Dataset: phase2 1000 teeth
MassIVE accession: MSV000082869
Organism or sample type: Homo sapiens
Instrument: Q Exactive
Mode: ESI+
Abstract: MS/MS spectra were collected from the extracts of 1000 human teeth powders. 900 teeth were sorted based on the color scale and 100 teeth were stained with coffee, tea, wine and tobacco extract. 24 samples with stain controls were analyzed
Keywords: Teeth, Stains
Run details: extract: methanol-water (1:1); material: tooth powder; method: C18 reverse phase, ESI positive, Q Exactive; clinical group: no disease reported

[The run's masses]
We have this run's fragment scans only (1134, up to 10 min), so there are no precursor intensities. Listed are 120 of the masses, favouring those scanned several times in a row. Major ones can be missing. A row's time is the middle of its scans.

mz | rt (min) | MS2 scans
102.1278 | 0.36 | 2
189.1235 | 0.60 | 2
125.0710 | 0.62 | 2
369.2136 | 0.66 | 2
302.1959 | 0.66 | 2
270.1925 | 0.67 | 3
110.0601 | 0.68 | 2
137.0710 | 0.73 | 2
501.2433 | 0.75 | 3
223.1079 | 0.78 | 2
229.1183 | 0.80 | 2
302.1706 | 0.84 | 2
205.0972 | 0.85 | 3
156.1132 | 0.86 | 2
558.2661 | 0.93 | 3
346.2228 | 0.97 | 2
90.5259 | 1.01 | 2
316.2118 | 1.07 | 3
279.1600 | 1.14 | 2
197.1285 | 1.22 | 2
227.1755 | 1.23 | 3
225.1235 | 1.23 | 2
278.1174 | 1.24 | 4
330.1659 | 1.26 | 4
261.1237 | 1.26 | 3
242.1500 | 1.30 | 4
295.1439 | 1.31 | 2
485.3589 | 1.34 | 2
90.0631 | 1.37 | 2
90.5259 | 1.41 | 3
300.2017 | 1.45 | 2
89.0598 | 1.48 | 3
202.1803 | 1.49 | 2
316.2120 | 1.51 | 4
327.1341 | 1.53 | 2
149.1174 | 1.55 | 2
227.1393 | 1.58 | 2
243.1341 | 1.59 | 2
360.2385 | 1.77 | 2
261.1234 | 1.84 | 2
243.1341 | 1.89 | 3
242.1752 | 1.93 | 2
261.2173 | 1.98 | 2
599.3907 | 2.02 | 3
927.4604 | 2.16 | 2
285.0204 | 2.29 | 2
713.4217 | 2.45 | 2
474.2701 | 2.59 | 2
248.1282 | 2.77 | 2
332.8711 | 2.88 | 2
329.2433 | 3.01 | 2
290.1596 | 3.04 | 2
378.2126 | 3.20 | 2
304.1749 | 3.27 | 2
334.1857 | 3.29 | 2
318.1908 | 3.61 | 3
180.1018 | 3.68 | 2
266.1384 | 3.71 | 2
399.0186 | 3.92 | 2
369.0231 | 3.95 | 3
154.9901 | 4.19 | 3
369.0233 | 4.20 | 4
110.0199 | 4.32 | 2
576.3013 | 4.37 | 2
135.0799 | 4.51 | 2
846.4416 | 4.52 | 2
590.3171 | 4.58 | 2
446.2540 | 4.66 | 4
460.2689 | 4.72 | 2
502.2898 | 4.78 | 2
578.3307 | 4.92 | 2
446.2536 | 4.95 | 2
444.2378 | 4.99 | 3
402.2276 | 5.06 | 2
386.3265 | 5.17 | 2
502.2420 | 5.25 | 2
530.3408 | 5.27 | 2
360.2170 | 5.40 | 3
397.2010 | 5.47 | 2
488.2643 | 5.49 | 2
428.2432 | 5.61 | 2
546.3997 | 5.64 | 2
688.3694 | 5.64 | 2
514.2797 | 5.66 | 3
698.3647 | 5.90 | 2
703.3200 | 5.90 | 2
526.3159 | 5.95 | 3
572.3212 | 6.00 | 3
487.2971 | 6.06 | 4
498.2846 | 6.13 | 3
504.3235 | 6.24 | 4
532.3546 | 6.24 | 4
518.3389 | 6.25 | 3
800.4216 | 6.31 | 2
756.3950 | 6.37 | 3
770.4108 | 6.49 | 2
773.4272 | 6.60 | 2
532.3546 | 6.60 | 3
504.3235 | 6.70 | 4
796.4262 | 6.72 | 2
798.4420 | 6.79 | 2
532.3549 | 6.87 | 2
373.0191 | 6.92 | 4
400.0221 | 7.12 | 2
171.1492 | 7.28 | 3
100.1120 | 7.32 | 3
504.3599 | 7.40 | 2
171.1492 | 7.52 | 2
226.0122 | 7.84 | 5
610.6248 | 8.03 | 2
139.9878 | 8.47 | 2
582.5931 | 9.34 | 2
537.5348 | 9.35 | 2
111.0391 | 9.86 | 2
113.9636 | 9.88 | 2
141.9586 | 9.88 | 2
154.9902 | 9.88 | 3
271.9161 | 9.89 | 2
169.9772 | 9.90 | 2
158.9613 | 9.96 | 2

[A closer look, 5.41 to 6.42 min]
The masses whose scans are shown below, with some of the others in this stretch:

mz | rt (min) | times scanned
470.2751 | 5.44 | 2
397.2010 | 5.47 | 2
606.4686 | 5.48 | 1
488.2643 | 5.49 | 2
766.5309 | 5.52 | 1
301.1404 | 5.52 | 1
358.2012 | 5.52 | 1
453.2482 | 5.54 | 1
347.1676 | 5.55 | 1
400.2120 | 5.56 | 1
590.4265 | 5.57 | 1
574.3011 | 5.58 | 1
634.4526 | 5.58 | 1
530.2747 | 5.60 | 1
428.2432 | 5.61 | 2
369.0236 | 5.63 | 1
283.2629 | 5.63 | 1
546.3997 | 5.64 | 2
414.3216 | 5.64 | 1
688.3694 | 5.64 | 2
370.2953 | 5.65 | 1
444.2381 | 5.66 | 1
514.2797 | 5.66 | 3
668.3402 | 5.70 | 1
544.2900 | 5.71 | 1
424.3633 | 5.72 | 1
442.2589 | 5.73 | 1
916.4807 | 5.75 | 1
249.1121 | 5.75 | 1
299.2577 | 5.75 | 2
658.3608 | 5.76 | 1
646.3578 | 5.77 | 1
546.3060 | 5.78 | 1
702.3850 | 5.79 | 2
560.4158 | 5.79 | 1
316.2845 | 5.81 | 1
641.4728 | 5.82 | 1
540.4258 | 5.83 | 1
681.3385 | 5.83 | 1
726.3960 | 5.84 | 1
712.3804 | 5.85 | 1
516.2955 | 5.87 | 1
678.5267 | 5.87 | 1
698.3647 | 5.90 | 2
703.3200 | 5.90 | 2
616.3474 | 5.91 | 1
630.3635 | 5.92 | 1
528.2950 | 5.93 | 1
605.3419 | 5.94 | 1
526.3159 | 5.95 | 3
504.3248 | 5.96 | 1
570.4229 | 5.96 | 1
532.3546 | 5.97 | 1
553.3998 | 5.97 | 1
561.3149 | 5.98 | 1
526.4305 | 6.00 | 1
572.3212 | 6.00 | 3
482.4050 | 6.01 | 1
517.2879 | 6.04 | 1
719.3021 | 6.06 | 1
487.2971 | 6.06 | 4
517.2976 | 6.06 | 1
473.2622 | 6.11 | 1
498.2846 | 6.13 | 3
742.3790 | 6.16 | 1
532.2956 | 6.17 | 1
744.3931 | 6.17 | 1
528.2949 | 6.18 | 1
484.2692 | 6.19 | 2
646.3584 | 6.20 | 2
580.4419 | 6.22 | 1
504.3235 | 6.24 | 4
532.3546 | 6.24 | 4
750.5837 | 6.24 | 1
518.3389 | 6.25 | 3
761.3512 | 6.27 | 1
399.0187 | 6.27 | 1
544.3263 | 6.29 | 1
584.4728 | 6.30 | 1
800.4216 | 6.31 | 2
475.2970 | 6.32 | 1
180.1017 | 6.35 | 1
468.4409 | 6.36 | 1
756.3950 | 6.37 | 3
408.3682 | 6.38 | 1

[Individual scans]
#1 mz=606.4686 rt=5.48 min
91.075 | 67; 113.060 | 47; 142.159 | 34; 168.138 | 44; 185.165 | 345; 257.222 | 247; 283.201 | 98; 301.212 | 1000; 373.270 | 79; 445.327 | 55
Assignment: Fragments with one fitting formula: 91.075 C4H11O2+. Formula candidates: C31H64N3O8+, score 0.08. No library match.

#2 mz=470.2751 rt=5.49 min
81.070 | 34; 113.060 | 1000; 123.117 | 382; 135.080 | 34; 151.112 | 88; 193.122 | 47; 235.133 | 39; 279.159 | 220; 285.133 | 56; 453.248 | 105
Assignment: Likely formula C24H36O8 ([M+NH4]+, ion C24H40NO8+).
Annotated peaks: 113.060 C6H9O2+; 123.117 C9H15+; 151.112 C10H15O+; 193.122 C12H17O2+; 279.159 C16H23O4+; 285.133 C14H21O6+; 453.248 C24H37O8+

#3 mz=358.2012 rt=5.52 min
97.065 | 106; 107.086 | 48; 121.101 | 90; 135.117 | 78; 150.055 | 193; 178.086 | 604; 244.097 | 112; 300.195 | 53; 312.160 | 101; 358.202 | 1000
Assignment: Ion formula C21H28NO4+; adduct and structure open.
Annotated peaks: 97.065 C6H9O+; 107.086 C8H11+; 121.101 C9H13+; 135.117 C10H15+; 150.055 C8H8NO2+; 178.086 C10H12NO2+; 244.097 C14H14NO3+; 300.195 C19H26NO2+; 312.160 C19H22NO3+; 358.202 C21H28NO4+ (precursor)

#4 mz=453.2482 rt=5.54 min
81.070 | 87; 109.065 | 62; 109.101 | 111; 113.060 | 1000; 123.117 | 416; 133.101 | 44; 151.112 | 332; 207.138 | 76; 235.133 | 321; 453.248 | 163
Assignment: Ion formula C24H37O8+; adduct and structure open.
Annotated peaks: 81.070 C6H9+; 109.065 C7H9O+; 109.101 C8H13+; 113.060 C6H9O2+; 123.117 C9H15+; 133.101 C10H13+; 151.112 C10H15O+; 207.138 C13H19O2+; 235.133 C14H19O3+; 453.248 C24H37O8+ (precursor)

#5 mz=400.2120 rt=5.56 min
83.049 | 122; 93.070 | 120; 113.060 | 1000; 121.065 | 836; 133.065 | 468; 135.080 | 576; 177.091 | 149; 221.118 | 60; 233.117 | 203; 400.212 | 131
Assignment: Ion formula probably C23H30NO5+.
Annotated peaks: 83.049 C5H7O+; 93.070 C7H9+; 113.060 C6H9O2+; 121.065 C8H9O+; 133.065 C9H9O+; 135.080 C9H11O+; 177.091 C11H13O2+; 221.118 C13H17O3+; 233.117 C14H17O3+; 400.212 C23H30NO5+ (precursor)

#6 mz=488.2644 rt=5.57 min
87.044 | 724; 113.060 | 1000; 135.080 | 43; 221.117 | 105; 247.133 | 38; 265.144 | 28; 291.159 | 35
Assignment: Likely formula C27H34O7 ([M+NH4]+, ion C27H38NO7+). Class: Benzene and substituted derivatives.
Possible structures for C27H34O7 [M+NH4]+ (probability): C=C(C)C(=O)OCCOCCOc1ccc(C(C)(C)c2ccc(OCCOC(C)=O)cc2)cc1 (in silico) 23%; none of these 77%
Annotated peaks: 87.044 C4H7O2+; 113.060 C6H9O2+; 135.080 C9H11O+; 221.117 C13H17O3+

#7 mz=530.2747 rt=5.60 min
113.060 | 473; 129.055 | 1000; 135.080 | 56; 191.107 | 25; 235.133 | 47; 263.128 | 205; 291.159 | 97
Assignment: Likely formula C29H36O8 ([M+NH4]+, ion C29H40NO8+).
Annotated peaks: 113.060 C6H9O2+; 129.055 C6H9O3+; 135.080 C9H11O+; 235.133 C14H19O3+; 263.128 C15H19O4+; 291.159 C17H23O4+

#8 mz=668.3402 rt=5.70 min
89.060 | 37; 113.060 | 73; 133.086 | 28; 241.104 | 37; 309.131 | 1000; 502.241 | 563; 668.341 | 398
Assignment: Ion formula probably C35H51NNaO10+. This ion alone may not settle the call.
Annotated peaks: 113.060 C6H9O2+; 309.131 C14H22NaO6+; 668.341 C35H51NNaO10+ (precursor)

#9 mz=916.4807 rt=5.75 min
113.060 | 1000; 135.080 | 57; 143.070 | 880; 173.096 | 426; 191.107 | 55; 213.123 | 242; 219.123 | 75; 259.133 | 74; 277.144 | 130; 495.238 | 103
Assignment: Fragments with one fitting formula: 143.070 C7H11O3+, 113.060 C6H9O2+. Formula: undetermined. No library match.

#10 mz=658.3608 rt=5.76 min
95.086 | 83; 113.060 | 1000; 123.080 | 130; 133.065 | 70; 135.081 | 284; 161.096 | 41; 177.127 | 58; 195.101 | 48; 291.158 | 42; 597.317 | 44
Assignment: Fragments with one fitting formula: 135.081 C9H11O+, 123.080 C8H11O+, 113.060 C6H9O2+, 95.086 C7H11+. Formula candidates: C36H52NO10+, score 0.11. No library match.

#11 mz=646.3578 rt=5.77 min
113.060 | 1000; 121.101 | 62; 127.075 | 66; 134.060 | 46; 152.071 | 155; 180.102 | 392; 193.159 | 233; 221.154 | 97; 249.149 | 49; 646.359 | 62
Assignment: Ion formula C35H52NO10+; adduct and structure open.
Annotated peaks: 113.060 C6H9O2+; 121.101 C9H13+; 127.075 C7H11O2+; 134.060 C8H8NO+; 152.071 C8H10NO2+; 180.102 C10H14NO2+; 193.159 C13H21O+; 221.154 C14H21O2+; 249.149 C15H21O3+; 646.359 C35H52NO10+ (precursor)

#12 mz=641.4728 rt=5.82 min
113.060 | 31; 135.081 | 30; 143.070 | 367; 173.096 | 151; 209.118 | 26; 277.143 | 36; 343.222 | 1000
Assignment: Formula candidates: C35H65N2O8+, score 0.56. Under C35H65N2O8+: fragment formulas: 343.222 C17H31N2O5+, 173.096 C12H13O+, 143.070 C7H11O3+. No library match.

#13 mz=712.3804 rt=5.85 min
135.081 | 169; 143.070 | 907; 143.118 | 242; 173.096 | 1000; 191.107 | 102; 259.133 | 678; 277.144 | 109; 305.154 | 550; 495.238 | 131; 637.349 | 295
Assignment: Mass differences fit C2H5NO2 to 637.349. Fragments with one fitting formula: 143.118 C7H15N2O+, 143.070 C7H11O3+, 135.081 C9H11O+. Formula candidates: C38H54N3O10+, score 0.21. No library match.

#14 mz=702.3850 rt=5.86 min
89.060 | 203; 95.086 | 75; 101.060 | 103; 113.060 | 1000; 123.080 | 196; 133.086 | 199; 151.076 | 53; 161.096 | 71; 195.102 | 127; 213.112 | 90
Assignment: Ion formula probably C38H56NO11+.
Annotated peaks: 95.086 C7H11+; 101.060 C5H9O2+; 113.060 C6H9O2+; 123.080 C8H11O+; 151.076 C9H11O2+; 161.096 C11H13O+; 195.102 C11H15O3+; 213.112 C11H17O4+

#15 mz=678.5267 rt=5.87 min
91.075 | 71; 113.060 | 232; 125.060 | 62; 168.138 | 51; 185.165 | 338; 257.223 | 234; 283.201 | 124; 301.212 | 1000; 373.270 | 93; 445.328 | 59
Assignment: Fragments with one fitting formula: 125.060 C7H9O2+, 113.060 C6H9O2+, 91.075 C4H11O2+. Formula: undetermined. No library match.

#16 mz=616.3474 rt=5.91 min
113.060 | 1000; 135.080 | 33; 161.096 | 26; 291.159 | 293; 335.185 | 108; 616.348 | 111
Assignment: Likely formula C34H46O9 ([M+NH4]+, ion C34H50NO9+).
Possible structures for C34H46O9 [M+NH4]+ (probability): C#CCOCCOCCOCCOc1ccc(C(C)(C)c2ccc(OCCOCCOCCOC(=O)C(=C)C)cc2)cc1 (in silico) 13%; none of these 87%
Annotated peaks: 113.060 C6H9O2+; 291.159 C17H23O4+; 335.185 C19H27O5+; 616.348 C34H50NO9+ (precursor)

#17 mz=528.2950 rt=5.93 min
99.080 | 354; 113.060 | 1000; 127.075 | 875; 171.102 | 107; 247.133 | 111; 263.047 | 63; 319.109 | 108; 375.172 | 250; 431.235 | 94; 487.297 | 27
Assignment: Likely formula C30H38O7 ([M+NH4]+, ion C30H42NO7+).
Annotated peaks: 99.080 C6H11O+; 113.060 C6H9O2+; 127.075 C7H11O2+; 171.102 C9H15O3+; 247.133 C15H19O3+

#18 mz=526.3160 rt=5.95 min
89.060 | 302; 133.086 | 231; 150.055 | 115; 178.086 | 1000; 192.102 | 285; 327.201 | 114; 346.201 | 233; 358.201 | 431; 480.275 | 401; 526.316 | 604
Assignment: Ion formula probably C31H44NO6+.
Annotated peaks: 150.055 C8H8NO2+; 178.086 C10H12NO2+; 192.102 C11H14NO2+; 346.201 C20H28NO4+; 358.201 C21H28NO4+; 480.275 C29H38NO5+; 526.316 C31H44NO6+ (precursor)

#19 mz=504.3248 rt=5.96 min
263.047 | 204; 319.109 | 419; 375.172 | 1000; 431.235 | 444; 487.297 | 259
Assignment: Tentatively CC(C)(C)c1cc2c(c(C(C)(C)C)c1)OP(=O)(O)Oc1c(cc(C(C)(C)C)cc1C(C)(C)C)C2 (C29H43O4P, [M+NH4]+).
Possible structures for C29H43O4P [M+NH4]+ (probability): CC(C)(C)c1cc2c(c(C(C)(C)C)c1)OP(=O)(O)Oc1c(cc(C(C)(C)C)cc1C(C)(C)C)C2 63%; none of these 37%
Annotated peaks: 263.047 C13H12O4P+; 319.109 C17H20O4P+; 375.172 C21H28O4P+; 431.235 C25H36O4P+; 487.297 C29H44O4P+

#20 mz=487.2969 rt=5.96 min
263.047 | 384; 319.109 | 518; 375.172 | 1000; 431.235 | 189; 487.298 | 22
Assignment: Tentatively CC(C)(C)c1cc2c(c(C(C)(C)C)c1)OP(=O)(O)Oc1c(cc(C(C)(C)C)cc1C(C)(C)C)C2 (C29H43O4P, [M+H]+). Class: Organic phosphoric acids and derivatives.
Possible structures for C29H43O4P [M+H]+ (probability): CC(C)(C)c1cc2c(c(C(C)(C)C)c1)OP(=O)(O)Oc1c(cc(C(C)(C)C)cc1C(C)(C)C)C2 54%; CC(C)(C)c1ccc2c(C(C)(C)C)c1Cc1c(C(C)(C)C)ccc(c1C(C)(C)C)OP(=O)(O)O2 4%; COP1(=O)Oc2c(cc(C(C)(C)C)cc2C(C)(C)C)-c2cc(C(C)(C)C)cc(C(C)(C)C)c2O1 4%; CC(C)(C)c1cc2c(c(C(C)(C)C)c1)Cc1c(cc(C(C)(C)C)cc1C(C)(C)C)OP(=O)(O)O2 4%; none of these 34%
Annotated peaks: 263.047 C13H12O4P+; 319.109 C17H20O4P+; 375.172 C21H28O4P+; 431.235 C25H36O4P+; 487.298 C29H44O4P+ (precursor)

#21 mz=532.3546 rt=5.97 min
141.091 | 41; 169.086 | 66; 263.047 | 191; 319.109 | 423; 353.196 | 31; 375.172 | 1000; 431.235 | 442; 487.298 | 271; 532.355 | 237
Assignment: Mass differences fit C2H7N to 487.298. Formula candidates: C31H51NO4P+, score 0.74. The first would be C31H50NO4P as [M+H]+. Under C31H51NO4P+: fragments: 487.298 C29H44O4P+, 431.235 C25H36O4P+, 375.172 C21H28O4P+, 319.109 C17H20O4P+, 263.047 C13H12O4P+. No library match.

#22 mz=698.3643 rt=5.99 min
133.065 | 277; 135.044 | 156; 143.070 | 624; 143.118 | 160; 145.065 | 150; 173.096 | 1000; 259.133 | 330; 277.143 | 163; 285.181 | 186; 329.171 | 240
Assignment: Ion formula probably C37H52N3O10+.
Annotated peaks: 133.065 C9H9O+; 135.044 C8H7O2+; 143.070 C7H11O3+; 143.118 C7H15N2O+; 145.065 C10H9O+; 173.096 C12H13O+; 259.133 C16H19O3+; 277.143 C16H21O4+; 285.181 C14H25N2O4+; 329.171 C15H25N2O6+

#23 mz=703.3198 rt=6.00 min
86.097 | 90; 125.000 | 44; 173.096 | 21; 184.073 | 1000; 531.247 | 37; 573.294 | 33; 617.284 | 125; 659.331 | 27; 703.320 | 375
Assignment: Fragments with one fitting formula: 86.097 C5H12N+. Formula candidates: C37H48N2NaO10+, score 0.13. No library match.

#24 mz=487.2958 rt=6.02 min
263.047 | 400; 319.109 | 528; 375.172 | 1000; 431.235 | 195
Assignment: Tentatively CC(C)(C)c1cc2c(c(C(C)(C)C)c1)OP(=O)(O)Oc1c(cc(C(C)(C)C)cc1C(C)(C)C)C2 (C29H43O4P, [M+H]+).
Possible structures for C29H43O4P [M+H]+ (probability): CC(C)(C)c1cc2c(c(C(C)(C)C)c1)OP(=O)(O)Oc1c(cc(C(C)(C)C)cc1C(C)(C)C)C2 54%; CC(C)(C)c1ccc2c(C(C)(C)C)c1Cc1c(C(C)(C)C)ccc(c1C(C)(C)C)OP(=O)(O)O2 4%; COP1(=O)Oc2c(cc(C(C)(C)C)cc2C(C)(C)C)-c2cc(C(C)(C)C)cc(C(C)(C)C)c2O1 4%; CC(C)(C)c1cc2c(c(C(C)(C)C)c1)Cc1c(cc(C(C)(C)C)cc1C(C)(C)C)OP(=O)(O)O2 4%; none of these 34%
Annotated peaks: 263.047 C13H12O4P+; 319.109 C17H20O4P+; 375.172 C21H28O4P+; 431.235 C25H36O4P+

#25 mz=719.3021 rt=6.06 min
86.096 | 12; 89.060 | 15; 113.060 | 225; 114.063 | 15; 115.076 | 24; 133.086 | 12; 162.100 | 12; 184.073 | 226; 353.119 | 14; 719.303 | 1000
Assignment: Fragments with one fitting formula: 133.086 C6H13O3+, 115.076 C6H11O2+, 113.060 C6H9O2+, 89.060 C4H9O2+, 86.096 C5H12N+. Formula candidates: C35H47N2O14+, score 0.09. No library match.

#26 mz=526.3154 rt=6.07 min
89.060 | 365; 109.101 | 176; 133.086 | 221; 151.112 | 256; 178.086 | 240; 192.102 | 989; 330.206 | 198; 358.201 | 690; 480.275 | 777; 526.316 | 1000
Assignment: Ion formula probably C31H44NO6+.
Annotated peaks: 109.101 C8H13+; 151.112 C10H15O+; 178.086 C10H12NO2+; 192.102 C11H14NO2+; 330.206 C20H28NO3+; 358.201 C21H28NO4+; 480.275 C29H38NO5+; 526.316 C31H44NO6+ (precursor)

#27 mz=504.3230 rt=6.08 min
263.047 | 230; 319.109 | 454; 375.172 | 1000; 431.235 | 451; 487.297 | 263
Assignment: Tentatively CC(C)(C)c1cc2c(c(C(C)(C)C)c1)OP(=O)(O)Oc1c(cc(C(C)(C)C)cc1C(C)(C)C)C2 (C29H43O4P, [M+NH4]+).
Possible structures for C29H43O4P [M+NH4]+ (probability): CC(C)(C)c1cc2c(c(C(C)(C)C)c1)OP(=O)(O)Oc1c(cc(C(C)(C)C)cc1C(C)(C)C)C2 63%; none of these 37%
Annotated peaks: 263.047 C13H12O4P+; 319.109 C17H20O4P+; 375.172 C21H28O4P+; 431.235 C25H36O4P+; 487.297 C29H44O4P+

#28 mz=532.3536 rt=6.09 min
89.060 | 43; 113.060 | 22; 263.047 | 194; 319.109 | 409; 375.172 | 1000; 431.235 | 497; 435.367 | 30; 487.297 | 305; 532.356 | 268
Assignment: Ion formula probably C24H54NO9S+. A better scan would help confirm this.

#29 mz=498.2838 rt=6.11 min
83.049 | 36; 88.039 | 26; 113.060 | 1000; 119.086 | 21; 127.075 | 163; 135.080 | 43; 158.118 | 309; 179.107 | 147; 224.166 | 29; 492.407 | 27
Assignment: Ion formula probably C29H40NO6+.
Annotated peaks: 113.060 C6H9O2+; 127.075 C7H11O2+; 135.080 C9H11O+; 158.118 C8H16NO2+; 179.107 C11H15O2+

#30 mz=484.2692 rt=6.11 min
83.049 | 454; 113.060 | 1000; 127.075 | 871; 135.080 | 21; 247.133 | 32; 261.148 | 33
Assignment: Likely formula C28H34O6 ([M+NH4]+, ion C28H38NO6+).
Possible structures for C28H34O6 [M+NH4]+ (probability): C=C(C)C(=O)OCCOc1ccc(C(C)(C)c2ccc(OCCOC(=O)C(C)=CC)cc2)cc1 (in silico) 19%; none of these 81%
Annotated peaks: 83.049 C5H7O+; 113.060 C6H9O2+; 127.075 C7H11O2+

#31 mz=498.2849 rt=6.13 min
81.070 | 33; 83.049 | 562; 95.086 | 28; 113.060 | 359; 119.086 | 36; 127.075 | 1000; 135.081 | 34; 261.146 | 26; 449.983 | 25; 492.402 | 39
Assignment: Likely formula C29H36O6 ([M+NH4]+, ion C29H40NO6+).
Annotated peaks: 83.049 C5H7O+; 113.060 C6H9O2+; 127.075 C7H11O2+

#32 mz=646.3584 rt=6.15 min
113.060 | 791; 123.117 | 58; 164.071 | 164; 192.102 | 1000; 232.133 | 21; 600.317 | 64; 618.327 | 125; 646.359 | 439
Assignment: Ion formula C35H52NO10+; adduct and structure open. Class: Benzene and substituted derivatives. A better scan would help confirm this.
Annotated peaks: 113.060 C6H9O2+; 123.117 C9H15+; 164.071 C9H10NO2+; 192.102 C11H14NO2+; 600.317 C33H46NO9+; 618.327 C33H48NO10+; 646.359 C35H52NO10+ (precursor)

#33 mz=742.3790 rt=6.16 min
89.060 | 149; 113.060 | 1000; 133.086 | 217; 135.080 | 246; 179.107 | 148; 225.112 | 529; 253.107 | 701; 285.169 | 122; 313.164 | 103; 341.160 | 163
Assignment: Formula candidates: C40H56NO12+, score 0.51. Under C40H56NO12+: fragment formulas: 341.160 C17H25O7+, 313.164 C16H25O6+, 285.169 C15H25O5+, 253.107 C13H17O5+, 225.112 C12H17O4+, 179.107 C11H15O2+, 135.080 C9H11O+, 133.086 C6H13O3+, 113.060 C6H9O2+, 89.060 C4H9O2+. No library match.

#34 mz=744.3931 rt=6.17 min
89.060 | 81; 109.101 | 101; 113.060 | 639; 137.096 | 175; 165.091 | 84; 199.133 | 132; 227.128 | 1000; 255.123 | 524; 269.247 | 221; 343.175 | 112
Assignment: Fragments with one fitting formula: 137.096 C9H13O+, 113.060 C6H9O2+, 109.101 C8H13+, 89.060 C4H9O2+. Formula candidates: C33H63NO15P+, score 0.25; C40H58NO12+, score 0.15; C35H58N3O14+, score 0.12. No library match.

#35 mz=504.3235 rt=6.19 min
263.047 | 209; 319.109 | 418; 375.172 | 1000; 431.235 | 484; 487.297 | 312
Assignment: Tentatively CC(C)(C)c1cc2c(c(C(C)(C)C)c1)OP(=O)(O)Oc1c(cc(C(C)(C)C)cc1C(C)(C)C)C2 (C29H43O4P, [M+NH4]+).
Possible structures for C29H43O4P [M+NH4]+ (probability): CC(C)(C)c1cc2c(c(C(C)(C)C)c1)OP(=O)(O)Oc1c(cc(C(C)(C)C)cc1C(C)(C)C)C2 63%; none of these 37%
Annotated peaks: 263.047 C13H12O4P+; 319.109 C17H20O4P+; 375.172 C21H28O4P+; 431.235 C25H36O4P+; 487.297 C29H44O4P+

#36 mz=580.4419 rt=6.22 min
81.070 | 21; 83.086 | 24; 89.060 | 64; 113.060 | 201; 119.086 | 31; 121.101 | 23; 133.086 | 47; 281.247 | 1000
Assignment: Likely formula C30H58O9 ([M+NH4]+, ion C30H62NO9+).
Possible structures for C30H58O9 [M+NH4]+ (probability): CCCCCCC=CCCCCCCCC(=O)OCCOCCOCCOCCOCCOCCOCCO (in silico) 20%; none of these 80%
Annotated peaks: 89.060 C4H9O2+; 113.060 C6H9O2+; 133.086 C6H13O3+; 281.247 C18H33O2+

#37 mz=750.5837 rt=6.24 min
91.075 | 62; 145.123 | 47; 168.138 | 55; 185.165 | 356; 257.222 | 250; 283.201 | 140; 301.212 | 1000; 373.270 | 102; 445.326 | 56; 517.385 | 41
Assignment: Fragments with one fitting formula: 168.138 C10H18NO+, 91.075 C4H11O2+. Formula: undetermined. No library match.

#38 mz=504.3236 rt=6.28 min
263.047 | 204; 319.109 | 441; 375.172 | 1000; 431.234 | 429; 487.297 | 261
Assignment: Tentatively CC(C)(C)c1cc2c(c(C(C)(C)C)c1)OP(=O)(O)Oc1c(cc(C(C)(C)C)cc1C(C)(C)C)C2 (C29H43O4P, [M+NH4]+).
Possible structures for C29H43O4P [M+NH4]+ (probability): CC(C)(C)c1cc2c(c(C(C)(C)C)c1)OP(=O)(O)Oc1c(cc(C(C)(C)C)cc1C(C)(C)C)C2 63%; none of these 37%
Annotated peaks: 263.047 C13H12O4P+; 319.109 C17H20O4P+; 375.172 C21H28O4P+; 431.234 C25H36O4P+; 487.297 C29H44O4P+

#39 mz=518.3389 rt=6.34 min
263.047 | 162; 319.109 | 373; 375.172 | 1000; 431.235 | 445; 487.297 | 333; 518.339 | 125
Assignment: Mass differences fit CH5N to 487.297. Formula candidates: C30H49NO4P+, score 0.43. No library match.

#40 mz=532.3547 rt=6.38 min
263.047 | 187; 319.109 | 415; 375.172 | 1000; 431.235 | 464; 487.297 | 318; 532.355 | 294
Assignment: Mass differences fit C2H7N to 487.297. Formula candidates: C31H51NO4P+, score 0.34. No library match.

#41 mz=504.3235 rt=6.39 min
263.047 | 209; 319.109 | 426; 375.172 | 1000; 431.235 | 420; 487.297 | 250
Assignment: Tentatively CC(C)(C)c1cc2c(c(C(C)(C)C)c1)OP(=O)(O)Oc1c(cc(C(C)(C)C)cc1C(C)(C)C)C2 (C29H43O4P, [M+NH4]+).
Possible structures for C29H43O4P [M+NH4]+ (probability): CC(C)(C)c1cc2c(c(C(C)(C)C)c1)OP(=O)(O)Oc1c(cc(C(C)(C)C)cc1C(C)(C)C)C2 63%; none of these 37%
Annotated peaks: 263.047 C13H12O4P+; 319.109 C17H20O4P+; 375.172 C21H28O4P+; 431.235 C25H36O4P+; 487.297 C29H44O4P+

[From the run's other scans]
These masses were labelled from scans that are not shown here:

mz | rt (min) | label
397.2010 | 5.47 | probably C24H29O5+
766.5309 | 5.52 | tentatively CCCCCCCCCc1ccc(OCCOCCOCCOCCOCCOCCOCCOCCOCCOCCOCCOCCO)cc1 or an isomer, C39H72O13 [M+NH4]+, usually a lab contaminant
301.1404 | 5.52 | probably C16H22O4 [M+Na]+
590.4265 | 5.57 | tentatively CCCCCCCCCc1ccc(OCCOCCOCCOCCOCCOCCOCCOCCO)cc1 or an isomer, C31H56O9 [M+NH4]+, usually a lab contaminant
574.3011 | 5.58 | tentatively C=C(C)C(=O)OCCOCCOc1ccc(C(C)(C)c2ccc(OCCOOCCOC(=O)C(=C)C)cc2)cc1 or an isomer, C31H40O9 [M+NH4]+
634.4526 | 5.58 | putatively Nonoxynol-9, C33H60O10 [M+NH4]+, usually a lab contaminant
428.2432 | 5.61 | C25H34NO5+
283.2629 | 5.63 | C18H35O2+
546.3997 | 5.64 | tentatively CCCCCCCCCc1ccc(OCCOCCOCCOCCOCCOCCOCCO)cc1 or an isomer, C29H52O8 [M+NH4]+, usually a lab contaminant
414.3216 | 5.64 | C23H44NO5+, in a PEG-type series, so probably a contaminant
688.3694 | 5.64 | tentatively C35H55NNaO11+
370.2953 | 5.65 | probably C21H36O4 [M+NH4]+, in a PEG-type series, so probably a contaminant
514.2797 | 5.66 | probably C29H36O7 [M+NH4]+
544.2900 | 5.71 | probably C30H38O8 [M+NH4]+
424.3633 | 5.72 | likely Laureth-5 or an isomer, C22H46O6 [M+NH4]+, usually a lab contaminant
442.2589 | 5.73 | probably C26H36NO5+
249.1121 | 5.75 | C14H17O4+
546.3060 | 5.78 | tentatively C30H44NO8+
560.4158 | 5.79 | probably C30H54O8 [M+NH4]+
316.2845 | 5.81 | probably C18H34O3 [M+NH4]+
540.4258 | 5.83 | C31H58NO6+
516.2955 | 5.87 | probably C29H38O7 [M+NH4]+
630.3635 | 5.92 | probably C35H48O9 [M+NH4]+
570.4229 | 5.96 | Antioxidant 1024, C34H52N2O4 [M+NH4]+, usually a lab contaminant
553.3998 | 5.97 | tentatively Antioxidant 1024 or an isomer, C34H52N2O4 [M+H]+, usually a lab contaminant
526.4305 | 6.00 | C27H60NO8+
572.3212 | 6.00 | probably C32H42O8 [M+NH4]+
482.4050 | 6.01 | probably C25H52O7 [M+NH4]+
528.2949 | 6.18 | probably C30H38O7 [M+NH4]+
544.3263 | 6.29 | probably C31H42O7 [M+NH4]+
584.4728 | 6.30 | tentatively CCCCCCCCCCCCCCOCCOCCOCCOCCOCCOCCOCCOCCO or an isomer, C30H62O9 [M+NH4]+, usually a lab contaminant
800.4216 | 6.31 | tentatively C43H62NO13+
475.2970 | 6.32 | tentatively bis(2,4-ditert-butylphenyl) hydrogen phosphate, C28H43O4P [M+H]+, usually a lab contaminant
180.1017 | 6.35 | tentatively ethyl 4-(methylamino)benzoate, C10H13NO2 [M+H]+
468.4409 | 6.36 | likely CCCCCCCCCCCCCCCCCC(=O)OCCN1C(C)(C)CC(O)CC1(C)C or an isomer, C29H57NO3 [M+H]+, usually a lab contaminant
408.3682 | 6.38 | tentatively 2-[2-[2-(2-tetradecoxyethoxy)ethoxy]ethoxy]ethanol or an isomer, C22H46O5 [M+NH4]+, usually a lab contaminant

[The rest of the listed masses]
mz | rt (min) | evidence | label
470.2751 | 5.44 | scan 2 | probably C24H36O8 [M+NH4]+
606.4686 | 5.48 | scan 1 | unknown
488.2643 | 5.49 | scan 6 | probably C27H34O7 [M+NH4]+
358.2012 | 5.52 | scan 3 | C21H28NO4+
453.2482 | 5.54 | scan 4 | C24H37O8+
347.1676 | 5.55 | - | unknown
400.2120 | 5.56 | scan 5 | tentatively C23H30NO5+
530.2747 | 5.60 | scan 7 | probably C29H36O8 [M+NH4]+
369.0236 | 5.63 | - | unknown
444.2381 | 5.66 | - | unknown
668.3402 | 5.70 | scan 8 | tentatively C35H51NNaO10+
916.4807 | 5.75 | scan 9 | unknown
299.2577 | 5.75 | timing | probably [M+H]+ of the molecule that gives 316.2845 (C18H34O3)
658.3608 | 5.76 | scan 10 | unknown
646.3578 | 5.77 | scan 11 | C35H52NO10+
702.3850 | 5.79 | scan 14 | tentatively C38H56NO11+
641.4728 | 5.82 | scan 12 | unknown
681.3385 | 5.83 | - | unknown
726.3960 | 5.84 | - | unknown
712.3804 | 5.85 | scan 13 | unknown
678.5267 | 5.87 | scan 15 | unknown
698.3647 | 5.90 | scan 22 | tentatively C37H52N3O10+
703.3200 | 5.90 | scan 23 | unknown
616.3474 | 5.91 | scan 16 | probably C34H46O9 [M+NH4]+
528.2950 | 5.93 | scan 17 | probably C30H38O7 [M+NH4]+
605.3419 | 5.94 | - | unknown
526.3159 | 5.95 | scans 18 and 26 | tentatively C31H44NO6+
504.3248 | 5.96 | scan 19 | tentatively CC(C)(C)c1cc2c(c(C(C)(C)C)c1)OP(=O)(O)Oc1c(cc(C(C)(C)C)cc1C(C)(C)C)C2, C29H43O4P [M+NH4]+, usually a lab contaminant
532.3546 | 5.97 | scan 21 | unknown
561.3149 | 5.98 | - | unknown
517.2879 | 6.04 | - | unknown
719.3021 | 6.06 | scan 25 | unknown
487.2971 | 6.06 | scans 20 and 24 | tentatively CC(C)(C)c1cc2c(c(C(C)(C)C)c1)OP(=O)(O)Oc1c(cc(C(C)(C)C)cc1C(C)(C)C)C2, C29H43O4P [M+H]+, usually a lab contaminant
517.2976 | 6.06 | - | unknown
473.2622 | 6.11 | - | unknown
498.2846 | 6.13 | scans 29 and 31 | probably C29H36O6 [M+NH4]+
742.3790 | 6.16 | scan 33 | unknown
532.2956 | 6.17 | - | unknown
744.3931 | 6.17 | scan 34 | unknown
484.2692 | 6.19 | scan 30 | probably C28H34O6 [M+NH4]+
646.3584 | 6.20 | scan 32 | probably C35H52NO10+
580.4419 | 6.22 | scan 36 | probably C30H58O9 [M+NH4]+
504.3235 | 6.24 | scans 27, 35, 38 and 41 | tentatively CC(C)(C)c1cc2c(c(C(C)(C)C)c1)OP(=O)(O)Oc1c(cc(C(C)(C)C)cc1C(C)(C)C)C2, C29H43O4P [M+NH4]+, usually a lab contaminant
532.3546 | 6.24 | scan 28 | tentatively C24H54NO9S+
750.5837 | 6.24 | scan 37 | unknown
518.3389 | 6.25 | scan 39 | unknown
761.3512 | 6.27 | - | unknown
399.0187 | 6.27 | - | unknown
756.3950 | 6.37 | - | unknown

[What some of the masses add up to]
- At 5.81 min, 2 masses probably come from one molecule, C18H34O3: 316.2845 [M+NH4]+ and 299.2577 [M+H]+.